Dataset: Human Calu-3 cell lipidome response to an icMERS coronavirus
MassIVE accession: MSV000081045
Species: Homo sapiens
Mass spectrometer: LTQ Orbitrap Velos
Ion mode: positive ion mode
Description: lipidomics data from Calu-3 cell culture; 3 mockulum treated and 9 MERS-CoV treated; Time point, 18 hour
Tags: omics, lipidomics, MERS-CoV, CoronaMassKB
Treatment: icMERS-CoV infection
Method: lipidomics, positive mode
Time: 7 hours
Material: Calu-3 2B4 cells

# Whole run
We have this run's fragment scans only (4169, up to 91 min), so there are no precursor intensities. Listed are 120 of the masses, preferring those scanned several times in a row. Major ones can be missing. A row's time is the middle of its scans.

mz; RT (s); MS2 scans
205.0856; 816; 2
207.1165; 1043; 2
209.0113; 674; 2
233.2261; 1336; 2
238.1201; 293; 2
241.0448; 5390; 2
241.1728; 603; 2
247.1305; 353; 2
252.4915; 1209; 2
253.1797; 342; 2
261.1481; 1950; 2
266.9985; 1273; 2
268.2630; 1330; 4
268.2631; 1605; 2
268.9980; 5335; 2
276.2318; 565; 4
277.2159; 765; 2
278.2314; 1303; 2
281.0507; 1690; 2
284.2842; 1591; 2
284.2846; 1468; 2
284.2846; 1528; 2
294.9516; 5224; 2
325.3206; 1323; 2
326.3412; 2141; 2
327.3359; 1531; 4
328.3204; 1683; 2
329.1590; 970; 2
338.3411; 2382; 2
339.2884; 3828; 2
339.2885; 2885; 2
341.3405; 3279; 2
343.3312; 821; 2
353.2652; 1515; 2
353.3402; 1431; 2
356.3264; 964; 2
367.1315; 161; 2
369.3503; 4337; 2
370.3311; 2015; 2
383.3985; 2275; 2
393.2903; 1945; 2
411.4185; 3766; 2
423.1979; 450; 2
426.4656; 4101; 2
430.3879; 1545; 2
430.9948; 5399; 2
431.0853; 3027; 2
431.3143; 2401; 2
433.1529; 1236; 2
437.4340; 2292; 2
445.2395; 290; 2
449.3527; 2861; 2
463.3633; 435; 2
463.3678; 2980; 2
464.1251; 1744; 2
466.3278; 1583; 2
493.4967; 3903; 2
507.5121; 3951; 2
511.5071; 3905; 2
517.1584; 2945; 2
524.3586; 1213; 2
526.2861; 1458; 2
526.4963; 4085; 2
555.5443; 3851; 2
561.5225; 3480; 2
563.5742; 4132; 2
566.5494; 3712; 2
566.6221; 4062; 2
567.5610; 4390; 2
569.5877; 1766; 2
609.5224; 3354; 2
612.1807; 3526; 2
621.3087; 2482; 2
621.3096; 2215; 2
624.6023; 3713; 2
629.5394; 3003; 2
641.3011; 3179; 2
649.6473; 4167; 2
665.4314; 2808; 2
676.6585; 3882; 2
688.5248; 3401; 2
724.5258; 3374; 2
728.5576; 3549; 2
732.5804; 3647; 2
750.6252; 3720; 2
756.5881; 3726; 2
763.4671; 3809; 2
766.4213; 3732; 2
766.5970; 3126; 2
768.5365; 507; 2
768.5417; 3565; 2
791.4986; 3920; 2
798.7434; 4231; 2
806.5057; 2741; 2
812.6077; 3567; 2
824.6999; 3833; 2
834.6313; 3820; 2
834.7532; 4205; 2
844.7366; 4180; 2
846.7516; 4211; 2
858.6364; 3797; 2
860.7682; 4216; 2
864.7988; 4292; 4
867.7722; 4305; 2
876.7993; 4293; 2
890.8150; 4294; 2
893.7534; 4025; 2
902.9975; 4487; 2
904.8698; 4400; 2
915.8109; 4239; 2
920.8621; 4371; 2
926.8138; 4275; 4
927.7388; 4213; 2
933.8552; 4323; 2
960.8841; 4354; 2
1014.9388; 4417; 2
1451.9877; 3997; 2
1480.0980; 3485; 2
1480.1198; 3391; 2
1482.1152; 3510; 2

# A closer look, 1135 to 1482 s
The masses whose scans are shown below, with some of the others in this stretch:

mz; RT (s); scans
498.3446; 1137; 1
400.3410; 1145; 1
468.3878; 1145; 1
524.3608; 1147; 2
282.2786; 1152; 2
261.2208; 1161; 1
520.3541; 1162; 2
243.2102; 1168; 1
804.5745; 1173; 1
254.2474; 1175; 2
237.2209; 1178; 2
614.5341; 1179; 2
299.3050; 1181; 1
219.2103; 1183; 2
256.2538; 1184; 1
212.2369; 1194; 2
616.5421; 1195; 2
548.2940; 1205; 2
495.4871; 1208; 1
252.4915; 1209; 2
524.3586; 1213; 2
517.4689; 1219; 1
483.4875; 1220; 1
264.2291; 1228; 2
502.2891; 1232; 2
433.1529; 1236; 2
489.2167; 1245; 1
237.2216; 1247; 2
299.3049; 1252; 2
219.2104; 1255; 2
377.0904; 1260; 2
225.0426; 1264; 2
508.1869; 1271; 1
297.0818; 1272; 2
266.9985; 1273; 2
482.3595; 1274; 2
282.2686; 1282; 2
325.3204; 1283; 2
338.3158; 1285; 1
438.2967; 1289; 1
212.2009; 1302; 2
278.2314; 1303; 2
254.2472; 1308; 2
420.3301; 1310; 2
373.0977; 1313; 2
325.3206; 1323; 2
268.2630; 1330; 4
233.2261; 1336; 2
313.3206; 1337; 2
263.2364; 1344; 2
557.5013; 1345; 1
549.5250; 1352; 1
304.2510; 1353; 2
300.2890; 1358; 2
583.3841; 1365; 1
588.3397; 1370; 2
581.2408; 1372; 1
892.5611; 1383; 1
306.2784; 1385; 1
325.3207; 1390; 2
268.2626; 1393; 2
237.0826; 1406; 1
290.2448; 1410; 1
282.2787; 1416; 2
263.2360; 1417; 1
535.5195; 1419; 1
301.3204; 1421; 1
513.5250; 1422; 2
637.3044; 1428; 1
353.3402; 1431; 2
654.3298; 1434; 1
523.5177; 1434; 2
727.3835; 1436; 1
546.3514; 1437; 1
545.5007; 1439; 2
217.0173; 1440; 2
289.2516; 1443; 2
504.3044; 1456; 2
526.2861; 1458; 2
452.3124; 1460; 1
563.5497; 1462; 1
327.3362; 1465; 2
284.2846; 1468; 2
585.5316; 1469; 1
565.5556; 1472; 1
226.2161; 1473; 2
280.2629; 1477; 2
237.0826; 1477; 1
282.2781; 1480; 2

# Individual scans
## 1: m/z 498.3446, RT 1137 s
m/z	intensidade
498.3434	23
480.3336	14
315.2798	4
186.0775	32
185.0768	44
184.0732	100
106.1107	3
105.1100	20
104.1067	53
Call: Ion formula probably C24H51NO7P+. The selected precursor is its M+2 isotope peak.

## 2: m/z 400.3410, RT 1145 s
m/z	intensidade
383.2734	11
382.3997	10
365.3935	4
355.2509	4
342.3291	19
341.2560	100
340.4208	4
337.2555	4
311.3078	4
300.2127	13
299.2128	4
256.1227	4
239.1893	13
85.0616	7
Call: Ion formula probably C23H46NO4+.

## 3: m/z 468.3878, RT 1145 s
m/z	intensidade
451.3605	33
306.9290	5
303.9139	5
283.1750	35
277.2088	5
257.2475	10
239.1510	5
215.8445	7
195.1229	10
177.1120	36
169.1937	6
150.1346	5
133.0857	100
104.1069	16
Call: C24H54NO7+; most likely C24H50O7 as [M+NH4]+. No structure assigned. Class: Organooxygen compounds.
Fragment ions:
195.1229: C8H19O5+
257.2475: C16H33O2+
283.1750: C12H27O7+ (loss of C12H27N)
451.3605: C24H51O7+ (loss of NH3)

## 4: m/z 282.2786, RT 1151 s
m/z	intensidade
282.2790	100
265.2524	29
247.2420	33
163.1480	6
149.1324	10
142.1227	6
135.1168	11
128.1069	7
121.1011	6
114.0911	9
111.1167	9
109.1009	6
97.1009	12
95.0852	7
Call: A weak lead: FA 18:1 amide, C18H35NO, [M+H]+.
Fragment ions:
95.0852: C7H11+ (loss of C11H25NO)
97.1009: C7H13+ (loss of C11H23NO)
109.1009: C8H13+ (loss of C10H23NO)
111.1167: C8H15+ (loss of C10H21NO)
114.0911: C6H12NO+ (loss of C12H24)
121.1011: C9H13+
128.1069: C7H14NO+ (loss of C11H22)
135.1168: C10H15+
142.1227: C8H16NO+ (loss of C10H20)
149.1324: C11H17+
247.2420: C18H31+ (loss of H2O + NH3)
265.2524: C18H33O+ (loss of NH3)
282.2790: precursor

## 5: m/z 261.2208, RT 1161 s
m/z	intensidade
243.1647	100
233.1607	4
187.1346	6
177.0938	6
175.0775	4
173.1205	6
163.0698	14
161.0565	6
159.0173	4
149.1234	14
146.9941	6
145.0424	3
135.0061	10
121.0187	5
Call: Ion formula probably C18H29O+. This scan alone may not settle the call. Some main peaks are unassigned, so the spectrum may be mixed.

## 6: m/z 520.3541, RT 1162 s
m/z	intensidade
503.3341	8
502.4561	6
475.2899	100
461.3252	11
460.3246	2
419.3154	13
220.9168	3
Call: Ion formula probably C30H51NO4P+. This scan alone may not settle the call. Some main peaks are unassigned, so the spectrum may be mixed.

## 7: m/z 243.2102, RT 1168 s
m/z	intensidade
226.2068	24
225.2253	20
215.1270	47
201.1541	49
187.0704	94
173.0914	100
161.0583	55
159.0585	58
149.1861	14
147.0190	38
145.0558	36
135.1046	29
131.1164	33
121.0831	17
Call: Composition C18H27+; not identified further. This scan alone may not settle the call. Some main peaks are unassigned, so the spectrum may be mixed.

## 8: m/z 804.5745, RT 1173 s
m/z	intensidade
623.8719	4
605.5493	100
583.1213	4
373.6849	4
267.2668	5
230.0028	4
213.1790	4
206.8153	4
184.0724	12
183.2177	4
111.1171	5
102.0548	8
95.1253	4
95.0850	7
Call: Low-mass fragments fit 102.0548 C4H8NO2+, 95.0850 C7H11+.

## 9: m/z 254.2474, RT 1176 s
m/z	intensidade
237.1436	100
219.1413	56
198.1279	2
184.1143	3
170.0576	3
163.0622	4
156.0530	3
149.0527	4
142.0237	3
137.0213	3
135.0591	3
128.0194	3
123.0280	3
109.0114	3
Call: Composition C16H32NO+; not identified further. This scan alone may not settle the call. Some main peaks are unassigned, so the spectrum may be mixed.

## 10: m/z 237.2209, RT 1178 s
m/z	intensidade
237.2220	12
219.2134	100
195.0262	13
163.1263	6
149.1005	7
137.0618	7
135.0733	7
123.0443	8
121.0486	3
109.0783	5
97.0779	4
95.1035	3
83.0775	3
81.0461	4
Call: Composition C16H29O+; not identified further. This scan alone may not settle the call.

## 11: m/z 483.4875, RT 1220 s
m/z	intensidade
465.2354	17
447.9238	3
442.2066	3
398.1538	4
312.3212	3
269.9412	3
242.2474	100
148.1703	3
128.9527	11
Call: Ion formula probably C30H63N2O2+.
Fragment ions:
242.2474: C15H32NO+

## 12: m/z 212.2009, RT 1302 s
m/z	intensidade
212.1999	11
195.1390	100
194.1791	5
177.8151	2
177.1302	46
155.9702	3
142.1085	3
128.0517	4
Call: Composition C13H26NO+; not identified further. This scan alone may not settle the call. Some main peaks are unassigned, so the spectrum may be mixed.

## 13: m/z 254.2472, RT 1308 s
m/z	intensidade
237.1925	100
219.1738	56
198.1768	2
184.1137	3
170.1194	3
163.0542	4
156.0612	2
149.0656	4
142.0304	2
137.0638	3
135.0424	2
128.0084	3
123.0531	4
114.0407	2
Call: Composition C16H32NO+; not identified further. This scan alone may not settle the call. Some main peaks are unassigned, so the spectrum may be mixed.

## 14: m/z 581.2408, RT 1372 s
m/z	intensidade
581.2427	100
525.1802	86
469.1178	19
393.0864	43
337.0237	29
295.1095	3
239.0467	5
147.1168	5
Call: Ranked ion formulas (unconfirmed): C23H42NaO15+, score 0.23; C29H43O8P2+, score 0.17. Losses from the precursor: C4H8 to 525.1802. Low-mass fragments fit 147.1168 C11H15+.

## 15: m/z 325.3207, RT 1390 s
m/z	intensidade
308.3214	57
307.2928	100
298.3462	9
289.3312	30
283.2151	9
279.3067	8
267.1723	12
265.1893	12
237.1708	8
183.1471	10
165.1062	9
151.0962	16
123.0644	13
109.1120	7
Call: Ion formula probably C20H41N2O+. This scan alone may not settle the call.

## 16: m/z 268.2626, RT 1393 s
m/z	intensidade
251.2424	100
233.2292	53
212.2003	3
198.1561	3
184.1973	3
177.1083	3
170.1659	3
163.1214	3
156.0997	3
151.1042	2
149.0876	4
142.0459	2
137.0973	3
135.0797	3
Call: Composition C17H34NO+; not identified further. This scan alone may not settle the call. Some main peaks are unassigned, so the spectrum may be mixed.

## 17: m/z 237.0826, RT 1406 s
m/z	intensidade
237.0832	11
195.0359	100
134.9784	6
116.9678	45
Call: Reads as inorganic or metal-containing ion.

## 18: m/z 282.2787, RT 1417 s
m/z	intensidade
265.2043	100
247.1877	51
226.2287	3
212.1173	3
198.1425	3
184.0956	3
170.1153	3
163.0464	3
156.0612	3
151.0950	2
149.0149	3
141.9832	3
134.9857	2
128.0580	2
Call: Composition C18H36NO+; not identified further. This scan alone may not settle the call. Some main peaks are unassigned, so the spectrum may be mixed.

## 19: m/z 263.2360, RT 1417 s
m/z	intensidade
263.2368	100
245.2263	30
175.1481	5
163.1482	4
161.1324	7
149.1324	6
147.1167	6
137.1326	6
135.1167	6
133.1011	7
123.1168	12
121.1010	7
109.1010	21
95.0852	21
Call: Composition C18H31O+; not identified further. Class: Fatty Acyls.
Fragment ions:
95.0852: C7H11+ (loss of C11H20O)
109.1010: C8H13+ (loss of C10H18O)
121.1010: C9H13+ (loss of C9H18O)
123.1168: C9H15+ (loss of C9H16O)
133.1011: C10H13+ (loss of C8H18O)
135.1167: C10H15+ (loss of C8H16O)
137.1326: C10H17+ (loss of C8H14O)
147.1167: C11H15+ (loss of C7H16O)
149.1324: C11H17+ (loss of C7H14O)
161.1324: C12H17+ (loss of C6H14O)
163.1482: C12H19+ (loss of C6H12O)
175.1481: C13H19+ (loss of C5H12O)
245.2263: C18H29+ (loss of H2O)
263.2368: precursor

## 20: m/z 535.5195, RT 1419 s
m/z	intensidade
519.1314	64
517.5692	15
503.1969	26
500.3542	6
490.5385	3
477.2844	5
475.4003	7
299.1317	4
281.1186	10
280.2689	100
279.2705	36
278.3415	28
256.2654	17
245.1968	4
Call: Ion formula probably C34H67N2O2+. This scan alone may not settle the call. Some main peaks are unassigned, so the spectrum may be mixed.

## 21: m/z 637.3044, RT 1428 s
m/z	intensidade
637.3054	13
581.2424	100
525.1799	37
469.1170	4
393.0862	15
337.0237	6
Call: Ranked ion formulas (unconfirmed): C29H49O15+, score 0.88. Top candidate: [M+H]+ of C29H48O15. Assuming C29H49O15+: fragments: 581.2424 C25H41O15+, 525.1799 C21H33O15+, 469.1170 C17H25O15+, 393.0862 C11H21O15+. Losses from the precursor: C4H8 to 581.2424.

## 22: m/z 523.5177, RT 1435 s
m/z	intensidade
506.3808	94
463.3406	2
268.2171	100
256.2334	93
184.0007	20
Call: Ion formula probably C33H67N2O2+. This scan alone may not settle the call. Some main peaks are unassigned, so the spectrum may be mixed.

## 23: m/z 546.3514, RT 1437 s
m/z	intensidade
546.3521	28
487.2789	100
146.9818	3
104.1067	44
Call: Probably LPC 18:0, C26H54NO7P, as [M+Na]+.
Fragment ions:
104.1067: C5H14NO+
487.2789: C23H45NaO7P+ (loss of C3H9N)
546.3521: precursor

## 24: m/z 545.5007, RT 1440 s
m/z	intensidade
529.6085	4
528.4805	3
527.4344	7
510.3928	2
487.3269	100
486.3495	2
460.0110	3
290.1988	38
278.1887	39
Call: Ion formula probably C33H66N2NaO2+. Another ion of the same compound would help confirm this. Some main peaks are unassigned, so the spectrum may be mixed.

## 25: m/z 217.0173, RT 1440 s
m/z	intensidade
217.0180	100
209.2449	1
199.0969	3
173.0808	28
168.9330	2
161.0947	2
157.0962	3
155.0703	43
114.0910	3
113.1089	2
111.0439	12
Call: Low-mass fragments fit 111.0439 C6H7O2+.

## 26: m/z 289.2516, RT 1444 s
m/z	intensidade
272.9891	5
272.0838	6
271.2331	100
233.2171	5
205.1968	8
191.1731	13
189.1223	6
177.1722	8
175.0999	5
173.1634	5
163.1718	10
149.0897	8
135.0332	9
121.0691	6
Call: Composition C20H33O+; not identified further. This scan alone may not settle the call. Some main peaks are unassigned, so the spectrum may be mixed.

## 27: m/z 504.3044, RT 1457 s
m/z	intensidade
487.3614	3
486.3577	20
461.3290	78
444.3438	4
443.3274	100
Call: Ion formula probably C23H48NNaO7P+. This scan alone may not settle the call. Some main peaks are unassigned, so the spectrum may be mixed.

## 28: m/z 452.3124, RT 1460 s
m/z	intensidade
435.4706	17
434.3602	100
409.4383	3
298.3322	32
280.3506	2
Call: Composition C22H47NO6P+; not identified further. This scan alone may not settle the call. Some main peaks are unassigned, so the spectrum may be mixed.

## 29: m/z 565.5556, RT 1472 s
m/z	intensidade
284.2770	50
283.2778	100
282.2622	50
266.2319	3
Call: Ion formula probably C36H71N2O2+. The selected precursor is its M+2 isotope peak.

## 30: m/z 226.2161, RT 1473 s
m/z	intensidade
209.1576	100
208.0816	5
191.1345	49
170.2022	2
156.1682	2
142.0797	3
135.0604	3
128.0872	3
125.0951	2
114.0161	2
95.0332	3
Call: Composition C14H28NO+; not identified further. This scan alone may not settle the call. Some main peaks are unassigned, so the spectrum may be mixed.

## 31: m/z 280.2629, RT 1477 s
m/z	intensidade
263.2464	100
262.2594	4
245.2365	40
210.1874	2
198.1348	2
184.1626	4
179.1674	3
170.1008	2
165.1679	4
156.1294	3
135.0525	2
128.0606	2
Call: Composition C18H34NO+; not identified further. This scan alone may not settle the call. Some main peaks are unassigned, so the spectrum may be mixed.

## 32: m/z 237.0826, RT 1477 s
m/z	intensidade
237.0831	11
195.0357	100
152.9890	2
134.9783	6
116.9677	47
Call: Reads as inorganic or metal-containing ion.

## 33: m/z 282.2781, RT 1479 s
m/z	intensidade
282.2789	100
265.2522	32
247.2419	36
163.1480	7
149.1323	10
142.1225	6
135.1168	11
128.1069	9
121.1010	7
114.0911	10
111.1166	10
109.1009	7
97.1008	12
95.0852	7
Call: FA 18:1 amide, C18H35NO, [M+H]+ (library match).
Fragment ions:
95.0852: C7H11+ (loss of C11H25NO)
97.1008: C7H13+ (loss of C11H23NO)
109.1009: C8H13+ (loss of C10H23NO)
111.1166: C8H15+ (loss of C10H21NO)
114.0911: C6H12NO+ (loss of C12H24)
121.1010: C9H13+
128.1069: C7H14NO+ (loss of C11H22)
135.1168: C10H15+
142.1225: C8H16NO+ (loss of C10H20)
149.1323: C11H17+
247.2419: C18H31+ (loss of H2O + NH3)
265.2522: C18H33O+ (loss of NH3)
282.2789: precursor

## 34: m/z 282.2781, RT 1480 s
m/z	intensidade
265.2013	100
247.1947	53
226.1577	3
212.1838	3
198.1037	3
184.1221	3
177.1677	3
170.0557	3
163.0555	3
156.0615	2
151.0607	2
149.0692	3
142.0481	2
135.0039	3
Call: Composition C18H36NO+; not identified further. This scan alone may not settle the call. Some main peaks are unassigned, so the spectrum may be mixed.

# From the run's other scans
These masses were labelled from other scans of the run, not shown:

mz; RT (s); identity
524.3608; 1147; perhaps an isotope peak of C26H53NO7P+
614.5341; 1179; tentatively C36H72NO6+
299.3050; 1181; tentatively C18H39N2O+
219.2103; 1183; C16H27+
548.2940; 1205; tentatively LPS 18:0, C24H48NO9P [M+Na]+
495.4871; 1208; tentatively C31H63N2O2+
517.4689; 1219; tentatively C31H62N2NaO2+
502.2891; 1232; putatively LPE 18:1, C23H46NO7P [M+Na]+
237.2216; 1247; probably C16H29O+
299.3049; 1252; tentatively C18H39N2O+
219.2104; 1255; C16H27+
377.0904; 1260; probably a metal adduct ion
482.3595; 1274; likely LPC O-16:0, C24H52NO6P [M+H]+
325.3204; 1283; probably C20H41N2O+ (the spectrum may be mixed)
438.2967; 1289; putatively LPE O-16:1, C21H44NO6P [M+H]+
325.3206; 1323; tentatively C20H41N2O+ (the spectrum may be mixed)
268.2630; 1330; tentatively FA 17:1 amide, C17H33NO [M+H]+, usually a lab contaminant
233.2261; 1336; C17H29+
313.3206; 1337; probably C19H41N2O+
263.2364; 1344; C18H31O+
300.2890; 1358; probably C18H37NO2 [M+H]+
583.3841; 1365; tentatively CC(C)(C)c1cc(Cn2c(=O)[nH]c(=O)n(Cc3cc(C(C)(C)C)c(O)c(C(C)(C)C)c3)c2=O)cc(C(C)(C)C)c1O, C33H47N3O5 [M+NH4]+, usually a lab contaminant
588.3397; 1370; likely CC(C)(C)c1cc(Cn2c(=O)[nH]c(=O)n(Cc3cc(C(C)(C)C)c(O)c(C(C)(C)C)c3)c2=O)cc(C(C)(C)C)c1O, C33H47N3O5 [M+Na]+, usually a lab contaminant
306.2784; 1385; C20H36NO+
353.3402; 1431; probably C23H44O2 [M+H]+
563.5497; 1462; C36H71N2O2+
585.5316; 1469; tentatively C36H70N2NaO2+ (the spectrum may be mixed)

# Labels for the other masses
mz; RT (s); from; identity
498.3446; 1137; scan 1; perhaps an isotope peak of C24H51NO7P+
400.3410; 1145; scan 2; tentatively C23H46NO4+
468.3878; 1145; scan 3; probably C24H50O7 [M+NH4]+
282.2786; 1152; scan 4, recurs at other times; tentatively FA 18:1 amide, C18H35NO [M+H]+, usually a lab contaminant (perhaps background, or a peak's tail)
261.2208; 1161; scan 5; tentatively C18H29O+ (the spectrum may be mixed)
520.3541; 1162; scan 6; tentatively C30H51NO4P+ (the spectrum may be mixed)
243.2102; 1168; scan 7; probably C18H27+ (the spectrum may be mixed)
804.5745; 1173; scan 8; unknown
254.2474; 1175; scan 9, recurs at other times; probably C16H32NO+ (the spectrum may be mixed) (perhaps background, or a peak's tail)
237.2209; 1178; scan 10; probably C16H29O+
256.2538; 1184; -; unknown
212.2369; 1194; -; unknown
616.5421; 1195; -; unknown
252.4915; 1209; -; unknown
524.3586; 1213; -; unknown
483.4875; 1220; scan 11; tentatively C30H63N2O2+
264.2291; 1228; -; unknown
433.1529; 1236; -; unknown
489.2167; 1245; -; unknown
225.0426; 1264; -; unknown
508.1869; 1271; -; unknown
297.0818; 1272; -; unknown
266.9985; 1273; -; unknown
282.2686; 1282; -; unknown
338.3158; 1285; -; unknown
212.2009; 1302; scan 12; probably C13H26NO+ (the spectrum may be mixed)
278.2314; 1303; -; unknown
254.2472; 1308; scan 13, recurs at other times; probably C16H32NO+ (the spectrum may be mixed) (perhaps background, or a peak's tail)
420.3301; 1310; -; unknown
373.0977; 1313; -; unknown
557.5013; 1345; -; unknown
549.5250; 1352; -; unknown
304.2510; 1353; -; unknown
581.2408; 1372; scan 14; unknown
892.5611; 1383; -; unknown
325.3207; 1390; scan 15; tentatively C20H41N2O+
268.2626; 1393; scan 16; probably C17H34NO+ (the spectrum may be mixed)
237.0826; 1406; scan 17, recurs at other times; probably an inorganic or metal-containing ion (perhaps background, or a peak's tail)
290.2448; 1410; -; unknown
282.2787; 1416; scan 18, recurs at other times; probably C18H36NO+ (the spectrum may be mixed) (perhaps background, or a peak's tail)
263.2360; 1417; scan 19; C18H31O+
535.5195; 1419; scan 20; tentatively C34H67N2O2+ (the spectrum may be mixed)
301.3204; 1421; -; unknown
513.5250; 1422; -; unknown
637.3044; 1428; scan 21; unknown
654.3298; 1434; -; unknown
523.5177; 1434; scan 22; tentatively C33H67N2O2+ (the spectrum may be mixed)
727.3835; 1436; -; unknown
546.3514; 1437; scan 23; likely LPC 18:0, C26H54NO7P [M+Na]+
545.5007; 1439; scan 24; tentatively C33H66N2NaO2+ (the spectrum may be mixed)
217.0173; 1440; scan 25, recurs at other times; unknown (perhaps background, or a peak's tail)
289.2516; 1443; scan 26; probably C20H33O+ (the spectrum may be mixed)
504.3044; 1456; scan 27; tentatively C23H48NNaO7P+ (the spectrum may be mixed)
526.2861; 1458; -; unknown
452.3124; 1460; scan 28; probably C22H47NO6P+ (the spectrum may be mixed)
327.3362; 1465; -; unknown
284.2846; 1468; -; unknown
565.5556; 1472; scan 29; perhaps an isotope peak of C36H71N2O2+
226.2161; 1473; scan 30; probably C14H28NO+ (the spectrum may be mixed)
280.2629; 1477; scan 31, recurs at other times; probably C18H34NO+ (the spectrum may be mixed) (perhaps background, or a peak's tail)
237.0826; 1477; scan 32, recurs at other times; probably an inorganic or metal-containing ion (perhaps background, or a peak's tail)
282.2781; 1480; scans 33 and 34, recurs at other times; putatively FA 18:1 amide, C18H35NO [M+H]+, usually a lab contaminant (perhaps background, or a peak's tail)